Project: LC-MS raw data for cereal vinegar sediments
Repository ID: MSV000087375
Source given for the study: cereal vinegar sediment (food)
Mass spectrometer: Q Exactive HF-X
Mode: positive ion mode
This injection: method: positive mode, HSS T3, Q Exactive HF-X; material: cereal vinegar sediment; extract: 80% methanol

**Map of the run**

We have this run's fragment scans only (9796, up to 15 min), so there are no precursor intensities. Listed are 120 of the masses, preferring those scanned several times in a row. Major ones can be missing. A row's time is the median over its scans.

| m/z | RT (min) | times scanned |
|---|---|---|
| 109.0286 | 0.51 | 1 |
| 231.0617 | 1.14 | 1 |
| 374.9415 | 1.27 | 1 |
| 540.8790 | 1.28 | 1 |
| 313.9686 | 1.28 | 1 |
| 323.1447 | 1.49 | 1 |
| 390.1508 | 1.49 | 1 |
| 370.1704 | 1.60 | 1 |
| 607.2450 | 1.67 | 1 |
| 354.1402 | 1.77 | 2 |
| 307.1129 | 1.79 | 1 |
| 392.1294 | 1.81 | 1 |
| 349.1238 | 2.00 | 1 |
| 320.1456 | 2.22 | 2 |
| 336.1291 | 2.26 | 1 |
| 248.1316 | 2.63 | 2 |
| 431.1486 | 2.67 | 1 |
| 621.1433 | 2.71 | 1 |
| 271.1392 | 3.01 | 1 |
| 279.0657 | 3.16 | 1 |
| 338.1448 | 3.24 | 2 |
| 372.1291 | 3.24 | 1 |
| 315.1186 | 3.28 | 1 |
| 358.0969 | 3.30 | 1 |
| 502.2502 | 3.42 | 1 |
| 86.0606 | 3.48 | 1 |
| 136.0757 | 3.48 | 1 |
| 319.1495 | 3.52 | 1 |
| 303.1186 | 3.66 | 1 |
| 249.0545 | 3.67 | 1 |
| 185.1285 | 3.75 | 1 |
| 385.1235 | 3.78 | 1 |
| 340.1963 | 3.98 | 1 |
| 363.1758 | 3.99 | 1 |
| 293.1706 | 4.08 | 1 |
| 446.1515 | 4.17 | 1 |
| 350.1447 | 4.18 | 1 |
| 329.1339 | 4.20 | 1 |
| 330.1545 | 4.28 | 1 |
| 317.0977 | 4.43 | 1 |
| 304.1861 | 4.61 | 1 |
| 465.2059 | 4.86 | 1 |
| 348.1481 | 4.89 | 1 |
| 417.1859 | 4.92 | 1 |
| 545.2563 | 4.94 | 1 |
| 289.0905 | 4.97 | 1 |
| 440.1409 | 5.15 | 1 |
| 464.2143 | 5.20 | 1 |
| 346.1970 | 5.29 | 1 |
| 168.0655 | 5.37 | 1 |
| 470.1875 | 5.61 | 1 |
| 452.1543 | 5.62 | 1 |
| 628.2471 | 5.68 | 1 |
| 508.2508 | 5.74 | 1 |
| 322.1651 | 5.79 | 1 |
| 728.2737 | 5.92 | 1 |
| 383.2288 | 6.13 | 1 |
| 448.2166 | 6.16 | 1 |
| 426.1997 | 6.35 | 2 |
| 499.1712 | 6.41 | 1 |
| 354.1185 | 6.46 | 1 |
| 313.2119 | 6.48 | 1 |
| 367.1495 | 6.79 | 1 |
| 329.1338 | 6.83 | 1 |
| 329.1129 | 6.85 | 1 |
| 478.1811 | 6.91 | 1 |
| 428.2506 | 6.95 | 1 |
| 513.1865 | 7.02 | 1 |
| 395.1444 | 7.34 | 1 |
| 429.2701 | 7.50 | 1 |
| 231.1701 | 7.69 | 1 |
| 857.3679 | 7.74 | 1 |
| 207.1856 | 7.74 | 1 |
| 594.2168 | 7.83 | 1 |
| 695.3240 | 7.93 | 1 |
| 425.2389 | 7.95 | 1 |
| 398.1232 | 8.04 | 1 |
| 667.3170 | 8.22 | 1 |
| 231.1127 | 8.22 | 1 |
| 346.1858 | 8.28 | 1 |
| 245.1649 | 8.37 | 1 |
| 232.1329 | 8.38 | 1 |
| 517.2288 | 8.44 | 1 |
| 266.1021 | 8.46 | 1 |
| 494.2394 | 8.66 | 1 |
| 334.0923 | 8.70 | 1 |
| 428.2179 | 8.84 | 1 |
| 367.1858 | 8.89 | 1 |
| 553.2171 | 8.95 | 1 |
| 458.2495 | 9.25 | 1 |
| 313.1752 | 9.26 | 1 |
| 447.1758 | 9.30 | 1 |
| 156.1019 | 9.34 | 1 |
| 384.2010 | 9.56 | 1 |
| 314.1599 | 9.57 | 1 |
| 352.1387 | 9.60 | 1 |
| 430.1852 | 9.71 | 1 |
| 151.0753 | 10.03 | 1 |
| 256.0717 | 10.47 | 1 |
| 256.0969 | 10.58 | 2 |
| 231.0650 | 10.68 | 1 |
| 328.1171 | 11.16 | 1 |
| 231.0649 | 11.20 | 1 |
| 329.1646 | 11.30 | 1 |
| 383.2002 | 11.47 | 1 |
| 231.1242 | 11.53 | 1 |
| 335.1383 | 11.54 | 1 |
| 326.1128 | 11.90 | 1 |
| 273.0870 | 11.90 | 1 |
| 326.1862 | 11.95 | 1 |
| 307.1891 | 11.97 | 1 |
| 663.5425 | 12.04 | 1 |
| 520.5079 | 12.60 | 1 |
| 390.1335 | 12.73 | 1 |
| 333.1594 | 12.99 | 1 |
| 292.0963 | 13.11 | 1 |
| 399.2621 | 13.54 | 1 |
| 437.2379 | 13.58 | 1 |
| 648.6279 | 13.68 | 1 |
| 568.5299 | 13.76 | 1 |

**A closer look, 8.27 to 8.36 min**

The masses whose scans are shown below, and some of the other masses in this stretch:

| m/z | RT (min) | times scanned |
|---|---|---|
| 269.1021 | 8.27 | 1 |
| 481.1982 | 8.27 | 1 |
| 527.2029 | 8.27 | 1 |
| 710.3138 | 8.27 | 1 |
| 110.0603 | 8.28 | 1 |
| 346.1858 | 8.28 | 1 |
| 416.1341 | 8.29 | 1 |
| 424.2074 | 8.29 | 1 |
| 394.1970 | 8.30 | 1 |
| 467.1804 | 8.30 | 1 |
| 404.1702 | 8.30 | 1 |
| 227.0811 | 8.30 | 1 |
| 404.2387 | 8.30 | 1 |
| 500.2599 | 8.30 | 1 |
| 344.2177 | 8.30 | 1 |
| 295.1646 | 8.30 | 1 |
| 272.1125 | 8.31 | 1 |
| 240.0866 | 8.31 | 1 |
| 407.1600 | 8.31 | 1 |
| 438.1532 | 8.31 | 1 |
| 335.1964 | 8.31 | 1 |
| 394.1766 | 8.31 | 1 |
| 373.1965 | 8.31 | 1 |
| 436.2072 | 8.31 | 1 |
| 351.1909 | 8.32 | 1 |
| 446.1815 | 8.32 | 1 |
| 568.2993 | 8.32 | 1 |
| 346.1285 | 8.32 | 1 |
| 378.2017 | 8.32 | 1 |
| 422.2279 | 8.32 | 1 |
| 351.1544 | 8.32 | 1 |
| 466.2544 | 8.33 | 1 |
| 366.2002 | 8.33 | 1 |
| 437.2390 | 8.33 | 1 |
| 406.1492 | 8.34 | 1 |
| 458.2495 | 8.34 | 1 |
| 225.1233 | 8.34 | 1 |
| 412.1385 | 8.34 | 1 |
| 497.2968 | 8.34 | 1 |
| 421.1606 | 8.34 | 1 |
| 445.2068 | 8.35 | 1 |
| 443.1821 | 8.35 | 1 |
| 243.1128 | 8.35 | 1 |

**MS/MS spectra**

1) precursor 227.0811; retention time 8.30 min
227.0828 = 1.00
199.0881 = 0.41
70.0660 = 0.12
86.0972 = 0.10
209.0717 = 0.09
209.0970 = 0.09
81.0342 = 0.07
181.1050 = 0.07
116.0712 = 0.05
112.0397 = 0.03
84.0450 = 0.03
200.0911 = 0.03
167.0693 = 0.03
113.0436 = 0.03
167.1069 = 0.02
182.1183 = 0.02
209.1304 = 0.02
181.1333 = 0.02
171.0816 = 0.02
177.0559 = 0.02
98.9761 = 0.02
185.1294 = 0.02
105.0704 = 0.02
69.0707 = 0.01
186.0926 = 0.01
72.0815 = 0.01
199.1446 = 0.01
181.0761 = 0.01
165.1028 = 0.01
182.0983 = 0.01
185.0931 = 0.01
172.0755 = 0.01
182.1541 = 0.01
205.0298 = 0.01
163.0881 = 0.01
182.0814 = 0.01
C13H11N2O2+; most likely C13H10N2O2 as [M+H]+. No structure assigned. (p = 0.82).
Assigned peaks:
81.0342 C5H5O+
84.0450 C4H6NO+
112.0397 C5H6NO2+
171.0816 C12H11O+ (loss of CN2O)
199.0881 C12H11N2O+ (loss of CO)
209.0717 C13H9N2O+ (loss of H2O)
227.0828 precursor

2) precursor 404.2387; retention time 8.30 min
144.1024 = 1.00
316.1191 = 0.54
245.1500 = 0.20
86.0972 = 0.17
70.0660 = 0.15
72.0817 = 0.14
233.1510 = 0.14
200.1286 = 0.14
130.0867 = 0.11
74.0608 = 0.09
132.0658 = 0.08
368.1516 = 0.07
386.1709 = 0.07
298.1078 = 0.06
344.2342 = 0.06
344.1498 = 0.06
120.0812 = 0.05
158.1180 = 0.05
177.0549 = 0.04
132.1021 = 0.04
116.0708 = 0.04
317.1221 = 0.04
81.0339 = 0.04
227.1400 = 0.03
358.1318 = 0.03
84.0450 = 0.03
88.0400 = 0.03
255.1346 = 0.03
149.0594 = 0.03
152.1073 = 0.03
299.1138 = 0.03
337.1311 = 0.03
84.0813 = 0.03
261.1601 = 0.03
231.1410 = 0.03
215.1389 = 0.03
C18H34N3O7+; most likely C18H33N3O7 as [M+H]+. No structure assigned. (p = 0.83).
Assigned peaks:
70.0660 C4H8N+
72.0817 C4H10N+
74.0608 C3H8NO+
86.0972 C5H12N+
120.0812 C8H10N+
130.0867 C6H12NO2+
132.0658 C5H10NO3+
132.1021 C6H14NO2+
144.1024 C7H14NO2+
158.1180 C8H16NO2+
177.0549 C10H9O3+
200.1286 C10H18NO3+
233.1510 C10H21N2O4+
245.1500 C11H21N2O4+

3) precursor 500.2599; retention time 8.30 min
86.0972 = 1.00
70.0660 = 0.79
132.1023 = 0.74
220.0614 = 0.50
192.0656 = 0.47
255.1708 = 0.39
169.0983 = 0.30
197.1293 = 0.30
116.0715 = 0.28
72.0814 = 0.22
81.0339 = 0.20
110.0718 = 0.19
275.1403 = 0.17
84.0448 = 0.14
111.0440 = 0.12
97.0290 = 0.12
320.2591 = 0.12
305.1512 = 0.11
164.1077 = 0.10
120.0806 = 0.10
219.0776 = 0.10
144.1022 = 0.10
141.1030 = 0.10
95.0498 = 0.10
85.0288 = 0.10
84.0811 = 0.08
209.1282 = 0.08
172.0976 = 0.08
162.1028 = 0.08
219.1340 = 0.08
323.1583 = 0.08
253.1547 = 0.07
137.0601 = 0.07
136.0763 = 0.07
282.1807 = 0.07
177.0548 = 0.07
Tentative formulas, best first: C23H38N3O9+, score 0.12. Small ions: 172.0976 C8H14NO3+, 169.0983 C8H13N2O2+, 164.1077 C10H14NO+, 162.1028 C9H12N3+, 144.1022 C7H14NO2+, 141.1030 C7H13N2O+, 136.0763 C8H10NO+, 132.1023 C6H14NO2+, 116.0715 C5H10NO2+, 110.0718 C5H8N3+, 97.0290 C5H5O2+, 95.0498 C6H7O+, 86.0972 C5H12N+, 85.0288 C4H5O2+, 84.0811 C5H10N+, 84.0448 C4H6NO+, 81.0339 C5H5O+, 72.0814 C4H10N+, 70.0660 C4H8N+.

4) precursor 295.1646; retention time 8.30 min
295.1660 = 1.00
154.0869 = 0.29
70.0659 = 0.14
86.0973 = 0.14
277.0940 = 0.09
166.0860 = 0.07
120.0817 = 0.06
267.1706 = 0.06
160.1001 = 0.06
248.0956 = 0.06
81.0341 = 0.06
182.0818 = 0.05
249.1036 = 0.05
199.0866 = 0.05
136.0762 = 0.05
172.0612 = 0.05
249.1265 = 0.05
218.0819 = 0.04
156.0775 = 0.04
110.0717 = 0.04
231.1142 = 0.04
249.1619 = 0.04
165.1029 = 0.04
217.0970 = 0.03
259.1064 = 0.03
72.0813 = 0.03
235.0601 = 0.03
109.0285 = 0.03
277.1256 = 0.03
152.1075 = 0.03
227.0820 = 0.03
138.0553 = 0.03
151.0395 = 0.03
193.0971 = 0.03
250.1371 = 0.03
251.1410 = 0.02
C15H23N2O4+; most likely C15H22N2O4 as [M+H]+. No structure assigned. (p = 0.83). Likely class: Carboxylic acids and derivatives.
Assigned peaks:
70.0659 C4H8N+
72.0813 C4H10N+
81.0341 C5H5O+
86.0973 C5H12N+
109.0285 C6H5O2+
120.0817 C8H10N+
136.0762 C8H10NO+
138.0553 C7H8NO2+
151.0395 C8H7O3+
152.1075 C9H14NO+
154.0869 C8H12NO2+
160.1001 C10H12N2+•
165.1029 C9H13N2O+
172.0612 C7H10NO4+
182.0818 C9H12NO3+
193.0971 C10H13N2O2+
199.0866 C12H11N2O+
218.0819 C12H12NO3+
231.1142 C13H15N2O2+
249.1619 C14H21N2O2+ (loss of CH2O2)
251.1410 C13H19N2O3+ (loss of C2H4O)
267.1706 C14H23N2O3+ (loss of CO)
295.1660 precursor

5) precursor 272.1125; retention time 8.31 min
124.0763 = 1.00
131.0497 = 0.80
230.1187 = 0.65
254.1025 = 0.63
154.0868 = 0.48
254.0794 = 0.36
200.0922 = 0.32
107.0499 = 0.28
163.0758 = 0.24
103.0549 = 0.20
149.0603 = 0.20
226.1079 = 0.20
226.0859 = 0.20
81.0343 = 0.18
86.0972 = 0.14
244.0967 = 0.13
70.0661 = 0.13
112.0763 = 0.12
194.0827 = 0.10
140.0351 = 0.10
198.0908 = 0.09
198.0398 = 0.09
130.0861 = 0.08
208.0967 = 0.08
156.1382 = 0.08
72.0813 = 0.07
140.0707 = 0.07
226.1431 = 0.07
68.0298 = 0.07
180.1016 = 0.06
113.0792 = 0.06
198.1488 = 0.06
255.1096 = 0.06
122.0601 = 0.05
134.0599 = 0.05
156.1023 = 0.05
C12H18NO6+; most likely C12H17NO6 as [M+H]+. No structure assigned. (p = 0.82).
Assigned peaks:
70.0661 C4H8N+
72.0813 C4H10N+
81.0343 C5H5O+
86.0972 C5H12N+
103.0549 C8H7+
107.0499 C7H7O+
112.0763 C6H10NO+
122.0601 C7H8NO+
124.0763 C7H10NO+
130.0861 C6H12NO2+
131.0497 C9H7O+
134.0599 C8H8NO+
140.0351 C6H6NO3+
140.0707 C7H10NO2+
149.0603 C9H9O2+
154.0868 C8H12NO2+
156.1023 C8H14NO2+
156.1382 C9H18NO+
163.0758 C10H11O2+
194.0827 C10H12NO3+ (loss of C2H6O3)
198.0398 C8H8NO5+ (loss of C4H10O)
200.0922 C9H14NO4+ (loss of C3H4O2)
226.1079 C11H16NO4+ (loss of CH2O2)
254.0794 C12H14O6+•
254.1025 C12H16NO5+ (loss of H2O)

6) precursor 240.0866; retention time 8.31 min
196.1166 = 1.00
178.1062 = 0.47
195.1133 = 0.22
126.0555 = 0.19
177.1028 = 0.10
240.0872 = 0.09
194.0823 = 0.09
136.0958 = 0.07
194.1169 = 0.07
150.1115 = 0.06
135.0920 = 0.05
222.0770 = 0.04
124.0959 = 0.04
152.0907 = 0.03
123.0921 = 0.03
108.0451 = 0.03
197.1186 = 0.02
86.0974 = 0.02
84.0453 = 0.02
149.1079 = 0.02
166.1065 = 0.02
Best ion formula, uncertain: C11H14NO5+.

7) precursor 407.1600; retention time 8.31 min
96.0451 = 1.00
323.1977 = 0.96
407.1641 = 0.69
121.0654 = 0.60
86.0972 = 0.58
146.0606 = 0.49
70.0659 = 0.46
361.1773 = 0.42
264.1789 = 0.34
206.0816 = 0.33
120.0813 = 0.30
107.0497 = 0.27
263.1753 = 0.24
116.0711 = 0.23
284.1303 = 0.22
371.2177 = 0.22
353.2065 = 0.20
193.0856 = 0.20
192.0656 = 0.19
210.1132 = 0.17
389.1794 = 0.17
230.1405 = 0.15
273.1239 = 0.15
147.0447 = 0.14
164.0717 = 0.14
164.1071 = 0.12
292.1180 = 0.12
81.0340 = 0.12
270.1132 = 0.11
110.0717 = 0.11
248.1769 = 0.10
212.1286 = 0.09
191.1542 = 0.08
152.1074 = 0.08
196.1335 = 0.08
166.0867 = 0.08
Small ions: 152.1074 C9H14NO+, 121.0654 C8H9O+, 120.0813 C8H10N+, 116.0711 C5H10NO2+, 110.0717 C5H8N3+, 107.0497 C7H7O+, 96.0451 C5H6NO+, 86.0972 C5H12N+, 81.0340 C5H5O+, 70.0659 C4H8N+.

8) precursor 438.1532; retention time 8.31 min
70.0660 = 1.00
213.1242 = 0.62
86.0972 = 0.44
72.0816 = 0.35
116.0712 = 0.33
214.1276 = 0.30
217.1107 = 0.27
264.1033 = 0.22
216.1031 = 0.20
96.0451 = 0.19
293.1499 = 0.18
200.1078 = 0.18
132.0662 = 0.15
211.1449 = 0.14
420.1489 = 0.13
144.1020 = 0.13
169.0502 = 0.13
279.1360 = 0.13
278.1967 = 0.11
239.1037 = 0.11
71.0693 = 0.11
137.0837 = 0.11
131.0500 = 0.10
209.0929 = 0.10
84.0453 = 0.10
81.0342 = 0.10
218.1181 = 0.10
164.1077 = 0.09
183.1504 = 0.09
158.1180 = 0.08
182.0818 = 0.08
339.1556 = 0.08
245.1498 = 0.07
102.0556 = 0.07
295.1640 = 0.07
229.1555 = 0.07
Tentative formulas, best first: C16H28N3O9S+, score 0.18. Small ions: 164.1077 C10H14NO+, 158.1180 C8H16NO2+, 132.0662 C5H10NO3+, 116.0712 C5H10NO2+, 102.0556 C4H8NO2+, 96.0451 C5H6NO+, 86.0972 C5H12N+, 84.0453 C4H6NO+, 81.0342 C5H5O+, 72.0816 C4H10N+, 70.0660 C4H8N+.

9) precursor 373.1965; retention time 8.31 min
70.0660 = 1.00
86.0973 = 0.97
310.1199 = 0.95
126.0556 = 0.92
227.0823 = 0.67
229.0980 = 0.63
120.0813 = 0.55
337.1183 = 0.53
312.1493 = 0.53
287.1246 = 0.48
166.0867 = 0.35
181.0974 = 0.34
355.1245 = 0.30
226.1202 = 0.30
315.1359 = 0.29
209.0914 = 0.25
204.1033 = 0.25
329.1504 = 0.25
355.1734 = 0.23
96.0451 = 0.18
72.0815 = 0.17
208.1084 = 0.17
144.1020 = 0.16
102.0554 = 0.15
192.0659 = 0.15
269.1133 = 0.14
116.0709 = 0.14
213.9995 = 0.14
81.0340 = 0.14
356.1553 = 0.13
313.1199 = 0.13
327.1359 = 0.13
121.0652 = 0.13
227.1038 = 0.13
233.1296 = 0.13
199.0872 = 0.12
Best ion formula, uncertain: C17H29N2O7+. A better scan would help confirm this. (p = 0.70).
Assigned peaks:
70.0660 C4H8N+
72.0815 C4H10N+
81.0340 C5H5O+
86.0973 C5H12N+
96.0451 C5H6NO+
102.0554 C4H8NO2+
116.0709 C5H10NO2+
120.0813 C8H10N+
121.0652 C8H9O+
126.0556 C6H8NO2+
144.1020 C7H14NO2+
166.0867 C9H12NO2+
181.0974 C9H13N2O2+
192.0659 C10H10NO3+
199.0872 C12H11N2O+
204.1033 C12H14NO2+
226.1202 C12H18O4+•
227.1038 C10H15N2O4+
287.1246 C12H19N2O6+ (loss of C5H10O)

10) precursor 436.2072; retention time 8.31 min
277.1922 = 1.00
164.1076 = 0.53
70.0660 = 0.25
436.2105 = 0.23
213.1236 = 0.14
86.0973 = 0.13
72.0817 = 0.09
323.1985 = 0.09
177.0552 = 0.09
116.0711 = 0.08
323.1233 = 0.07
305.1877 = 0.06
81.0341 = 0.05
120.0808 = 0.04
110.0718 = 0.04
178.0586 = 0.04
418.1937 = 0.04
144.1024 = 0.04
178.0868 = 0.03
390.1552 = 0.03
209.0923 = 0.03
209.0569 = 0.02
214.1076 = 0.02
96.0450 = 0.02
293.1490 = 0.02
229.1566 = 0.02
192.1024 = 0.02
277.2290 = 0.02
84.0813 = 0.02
Best ion formula, uncertain: C19H31N3NaO7+. This ion alone may not settle the call. (p = 0.53).
Assigned peaks:
70.0660 C4H8N+
72.0817 C4H10N+
81.0341 C5H5O+
86.0973 C5H12N+
116.0711 C5H10NO2+
164.1076 C10H14NO+
177.0552 C10H9O3+
213.1236 C10H17N2O3+
277.1922 C16H25N2O2+
305.1877 C17H25N2O3+
323.1233 C13H20N2NaO6+
323.1985 C17H27N2O4+
436.2105 precursor

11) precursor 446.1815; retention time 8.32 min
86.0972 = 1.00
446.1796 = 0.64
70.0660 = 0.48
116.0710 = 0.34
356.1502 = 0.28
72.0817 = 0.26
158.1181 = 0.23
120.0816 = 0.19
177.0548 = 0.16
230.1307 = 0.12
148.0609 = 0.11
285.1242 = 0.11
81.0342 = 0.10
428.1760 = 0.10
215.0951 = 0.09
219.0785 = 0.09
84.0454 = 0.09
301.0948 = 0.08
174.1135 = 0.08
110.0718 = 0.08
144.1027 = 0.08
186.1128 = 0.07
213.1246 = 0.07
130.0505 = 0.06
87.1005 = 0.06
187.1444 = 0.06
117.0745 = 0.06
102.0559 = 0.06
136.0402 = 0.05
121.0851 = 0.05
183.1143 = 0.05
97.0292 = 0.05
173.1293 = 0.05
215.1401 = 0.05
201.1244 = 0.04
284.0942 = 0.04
Tentative formulas, best first: C24H24N5O4+, score 0.13. Small ions: 174.1135 C8H16NO3+, 158.1181 C8H16NO2+, 144.1027 C7H14NO2+, 130.0505 C5H8NO3+, 120.0816 C8H10N+, 116.0710 C5H10NO2+, 110.0718 C5H8N3+, 102.0559 C4H8NO2+, 86.0972 C5H12N+, 84.0454 C4H6NO+, 81.0342 C5H5O+, 72.0817 C4H10N+, 70.0660 C4H8N+.

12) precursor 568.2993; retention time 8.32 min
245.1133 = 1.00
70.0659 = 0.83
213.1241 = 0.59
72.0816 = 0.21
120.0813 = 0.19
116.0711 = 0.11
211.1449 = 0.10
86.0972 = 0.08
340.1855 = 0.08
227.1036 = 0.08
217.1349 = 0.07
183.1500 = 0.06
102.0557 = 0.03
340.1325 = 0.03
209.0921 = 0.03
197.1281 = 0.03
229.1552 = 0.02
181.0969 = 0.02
Small ions: 120.0813 C8H10N+, 116.0711 C5H10NO2+, 86.0972 C5H12N+, 72.0816 C4H10N+, 70.0659 C4H8N+.

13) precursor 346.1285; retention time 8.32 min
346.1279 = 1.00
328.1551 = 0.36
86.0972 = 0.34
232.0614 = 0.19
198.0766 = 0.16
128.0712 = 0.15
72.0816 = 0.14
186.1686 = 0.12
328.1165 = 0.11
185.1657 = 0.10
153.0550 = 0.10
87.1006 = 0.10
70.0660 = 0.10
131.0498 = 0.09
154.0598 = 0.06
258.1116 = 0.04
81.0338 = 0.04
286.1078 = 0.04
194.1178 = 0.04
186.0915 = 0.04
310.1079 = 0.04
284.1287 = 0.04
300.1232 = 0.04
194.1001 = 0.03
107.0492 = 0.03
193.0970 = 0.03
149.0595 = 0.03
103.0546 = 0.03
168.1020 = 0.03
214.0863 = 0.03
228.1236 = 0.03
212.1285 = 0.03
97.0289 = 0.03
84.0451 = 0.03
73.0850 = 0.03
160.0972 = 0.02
Losses from the precursor: 2 H2O to 310.1079, C2H4O2 to 286.1078. Small ions: 160.0972 C7H14NO3+, 153.0550 C8H9O3+, 128.0712 C6H10NO2+, 103.0546 C8H7+, 97.0289 C5H5O2+, 86.0972 C5H12N+, 84.0451 C4H6NO+, 81.0338 C5H5O+, 72.0816 C4H10N+, 70.0660 C4H8N+.

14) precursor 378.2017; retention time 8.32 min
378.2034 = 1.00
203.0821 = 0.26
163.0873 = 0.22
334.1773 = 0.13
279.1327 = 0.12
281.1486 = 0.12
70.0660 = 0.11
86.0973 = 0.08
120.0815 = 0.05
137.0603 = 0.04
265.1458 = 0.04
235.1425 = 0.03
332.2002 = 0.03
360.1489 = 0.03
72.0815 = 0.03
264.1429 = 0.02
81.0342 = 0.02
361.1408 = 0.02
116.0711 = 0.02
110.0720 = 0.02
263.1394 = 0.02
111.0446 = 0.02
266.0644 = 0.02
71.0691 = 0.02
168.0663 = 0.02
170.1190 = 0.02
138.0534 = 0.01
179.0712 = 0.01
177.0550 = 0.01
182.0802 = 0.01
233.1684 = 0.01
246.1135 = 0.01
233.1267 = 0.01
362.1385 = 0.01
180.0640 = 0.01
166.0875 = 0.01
Best ion formula, uncertain: C19H28N3O5+. This ion alone may not settle the call. (p = 0.62).
Assigned peaks:
70.0660 C4H8N+
72.0815 C4H10N+
81.0342 C5H5O+
86.0973 C5H12N+
110.0720 C5H8N3+
111.0446 C6H7O2+
116.0711 C5H10NO2+
120.0815 C8H10N+
137.0603 C8H9O2+
163.0873 C9H11N2O+
166.0875 C9H12NO2+
168.0663 C8H10NO3+
170.1190 C9H16NO2+
177.0550 C10H9O3+
179.0712 C10H11O3+
203.0821 C11H11N2O2+
246.1135 C14H16NO3+
263.1394 C14H19N2O3+
334.1773 C17H24N3O4+ (loss of C2H4O)
378.2034 precursor

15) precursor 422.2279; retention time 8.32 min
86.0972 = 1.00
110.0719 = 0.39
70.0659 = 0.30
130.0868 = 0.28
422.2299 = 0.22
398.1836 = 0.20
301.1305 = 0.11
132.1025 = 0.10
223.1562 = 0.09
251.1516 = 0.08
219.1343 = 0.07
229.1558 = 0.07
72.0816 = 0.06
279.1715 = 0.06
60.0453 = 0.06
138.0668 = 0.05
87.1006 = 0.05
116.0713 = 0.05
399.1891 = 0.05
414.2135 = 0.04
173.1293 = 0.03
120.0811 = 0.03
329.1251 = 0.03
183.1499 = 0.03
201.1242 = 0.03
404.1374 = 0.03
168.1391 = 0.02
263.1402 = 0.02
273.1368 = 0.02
C21H32N3O6+; most likely C21H31N3O6 as [M+H]+. No structure assigned. (p = 0.82).
Assigned peaks:
60.0453 C2H6NO+
70.0659 C4H8N+
72.0816 C4H10N+
86.0972 C5H12N+
110.0719 C5H8N3+
116.0713 C5H10NO2+
130.0868 C6H12NO2+
132.1025 C6H14NO2+
138.0668 C6H8N3O+
219.1343 C9H19N2O4+
229.1558 C11H21N2O3+
279.1715 C15H23N2O3+
422.2299 precursor

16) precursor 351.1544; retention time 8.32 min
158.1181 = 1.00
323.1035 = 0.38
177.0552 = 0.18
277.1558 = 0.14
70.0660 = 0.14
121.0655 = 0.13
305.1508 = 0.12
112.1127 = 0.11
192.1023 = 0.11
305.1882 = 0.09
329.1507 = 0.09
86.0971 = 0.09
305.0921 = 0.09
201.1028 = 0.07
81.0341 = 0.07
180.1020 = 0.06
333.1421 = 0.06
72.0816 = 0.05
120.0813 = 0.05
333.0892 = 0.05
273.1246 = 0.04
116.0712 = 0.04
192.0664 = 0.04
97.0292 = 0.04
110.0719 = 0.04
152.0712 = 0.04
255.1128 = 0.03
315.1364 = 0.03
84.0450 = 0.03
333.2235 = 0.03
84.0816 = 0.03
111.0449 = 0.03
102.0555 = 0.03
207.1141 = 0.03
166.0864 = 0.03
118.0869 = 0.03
C17H23N2O6+; most likely C17H22N2O6 as [M+H]+. No structure assigned. (p = 0.72).
Assigned peaks:
70.0660 C4H8N+
72.0816 C4H10N+
81.0341 C5H5O+
86.0971 C5H12N+
112.1127 C7H14N+
120.0813 C8H10N+
121.0655 C8H9O+
158.1181 C8H16NO2+
177.0552 C10H9O3+
180.1020 C10H14NO2+
192.1023 C11H14NO2+
201.1028 C12H13N2O+
273.1246 C15H17N2O3+ (loss of C2H6O3)
277.1558 C15H21N2O3+ (loss of C2H2O3)
305.1508 C16H21N2O4+ (loss of CH2O2)

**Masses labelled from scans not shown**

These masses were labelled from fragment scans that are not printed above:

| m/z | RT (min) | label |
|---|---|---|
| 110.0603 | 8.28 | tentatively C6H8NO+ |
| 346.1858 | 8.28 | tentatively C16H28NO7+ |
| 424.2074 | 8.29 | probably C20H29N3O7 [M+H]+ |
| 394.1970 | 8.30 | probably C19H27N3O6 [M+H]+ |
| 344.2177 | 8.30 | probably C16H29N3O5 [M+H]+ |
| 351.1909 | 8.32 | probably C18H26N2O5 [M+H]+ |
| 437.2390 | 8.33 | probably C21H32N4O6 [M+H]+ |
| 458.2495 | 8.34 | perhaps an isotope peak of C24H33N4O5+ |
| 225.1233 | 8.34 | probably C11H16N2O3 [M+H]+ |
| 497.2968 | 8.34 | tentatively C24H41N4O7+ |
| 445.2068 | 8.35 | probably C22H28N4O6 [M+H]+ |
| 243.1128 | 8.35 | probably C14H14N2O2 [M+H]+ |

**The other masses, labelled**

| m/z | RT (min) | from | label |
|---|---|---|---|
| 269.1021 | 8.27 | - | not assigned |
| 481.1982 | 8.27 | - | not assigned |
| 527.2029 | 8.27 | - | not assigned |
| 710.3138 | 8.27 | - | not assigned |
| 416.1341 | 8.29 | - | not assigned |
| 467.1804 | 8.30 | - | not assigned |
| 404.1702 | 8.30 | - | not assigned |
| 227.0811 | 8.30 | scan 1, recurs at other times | probably C13H10N2O2 [M+H]+ (perhaps background, or a peak's tail) |
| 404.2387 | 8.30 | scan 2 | probably C18H33N3O7 [M+H]+ |
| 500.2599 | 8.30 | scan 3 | not assigned |
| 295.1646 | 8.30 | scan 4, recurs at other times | probably C15H22N2O4 [M+H]+ (perhaps background, or a peak's tail) |
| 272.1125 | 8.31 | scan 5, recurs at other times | probably C12H17NO6 [M+H]+ (perhaps background, or a peak's tail) |
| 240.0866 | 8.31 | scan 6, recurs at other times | tentatively C11H14NO5+ (perhaps background, or a peak's tail) |
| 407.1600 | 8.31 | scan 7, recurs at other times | not assigned (perhaps background, or a peak's tail) |
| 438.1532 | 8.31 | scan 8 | not assigned |
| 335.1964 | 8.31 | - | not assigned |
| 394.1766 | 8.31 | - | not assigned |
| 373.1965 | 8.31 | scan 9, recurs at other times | tentatively C17H29N2O7+ (perhaps background, or a peak's tail) |
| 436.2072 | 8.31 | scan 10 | tentatively C19H31N3NaO7+ |
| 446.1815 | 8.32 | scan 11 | not assigned |
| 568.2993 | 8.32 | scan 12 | not assigned |
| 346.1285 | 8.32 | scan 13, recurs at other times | not assigned (perhaps background, or a peak's tail) |
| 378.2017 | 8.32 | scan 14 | tentatively C19H28N3O5+ |
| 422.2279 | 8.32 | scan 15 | probably C21H31N3O6 [M+H]+ |
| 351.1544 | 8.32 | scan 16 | probably C17H22N2O6 [M+H]+ |
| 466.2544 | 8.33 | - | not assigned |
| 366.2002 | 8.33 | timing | probably [M+Na]+ of the molecule that gives 344.2177 (C16H29N3O5) |
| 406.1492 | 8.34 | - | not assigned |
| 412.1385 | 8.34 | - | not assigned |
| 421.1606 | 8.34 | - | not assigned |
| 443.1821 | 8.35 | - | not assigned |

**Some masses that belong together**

- At 8.30 min, 2 masses probably come from one molecule, C16H29N3O5: 344.2177 [M+H]+ and 366.2002 [M+Na]+.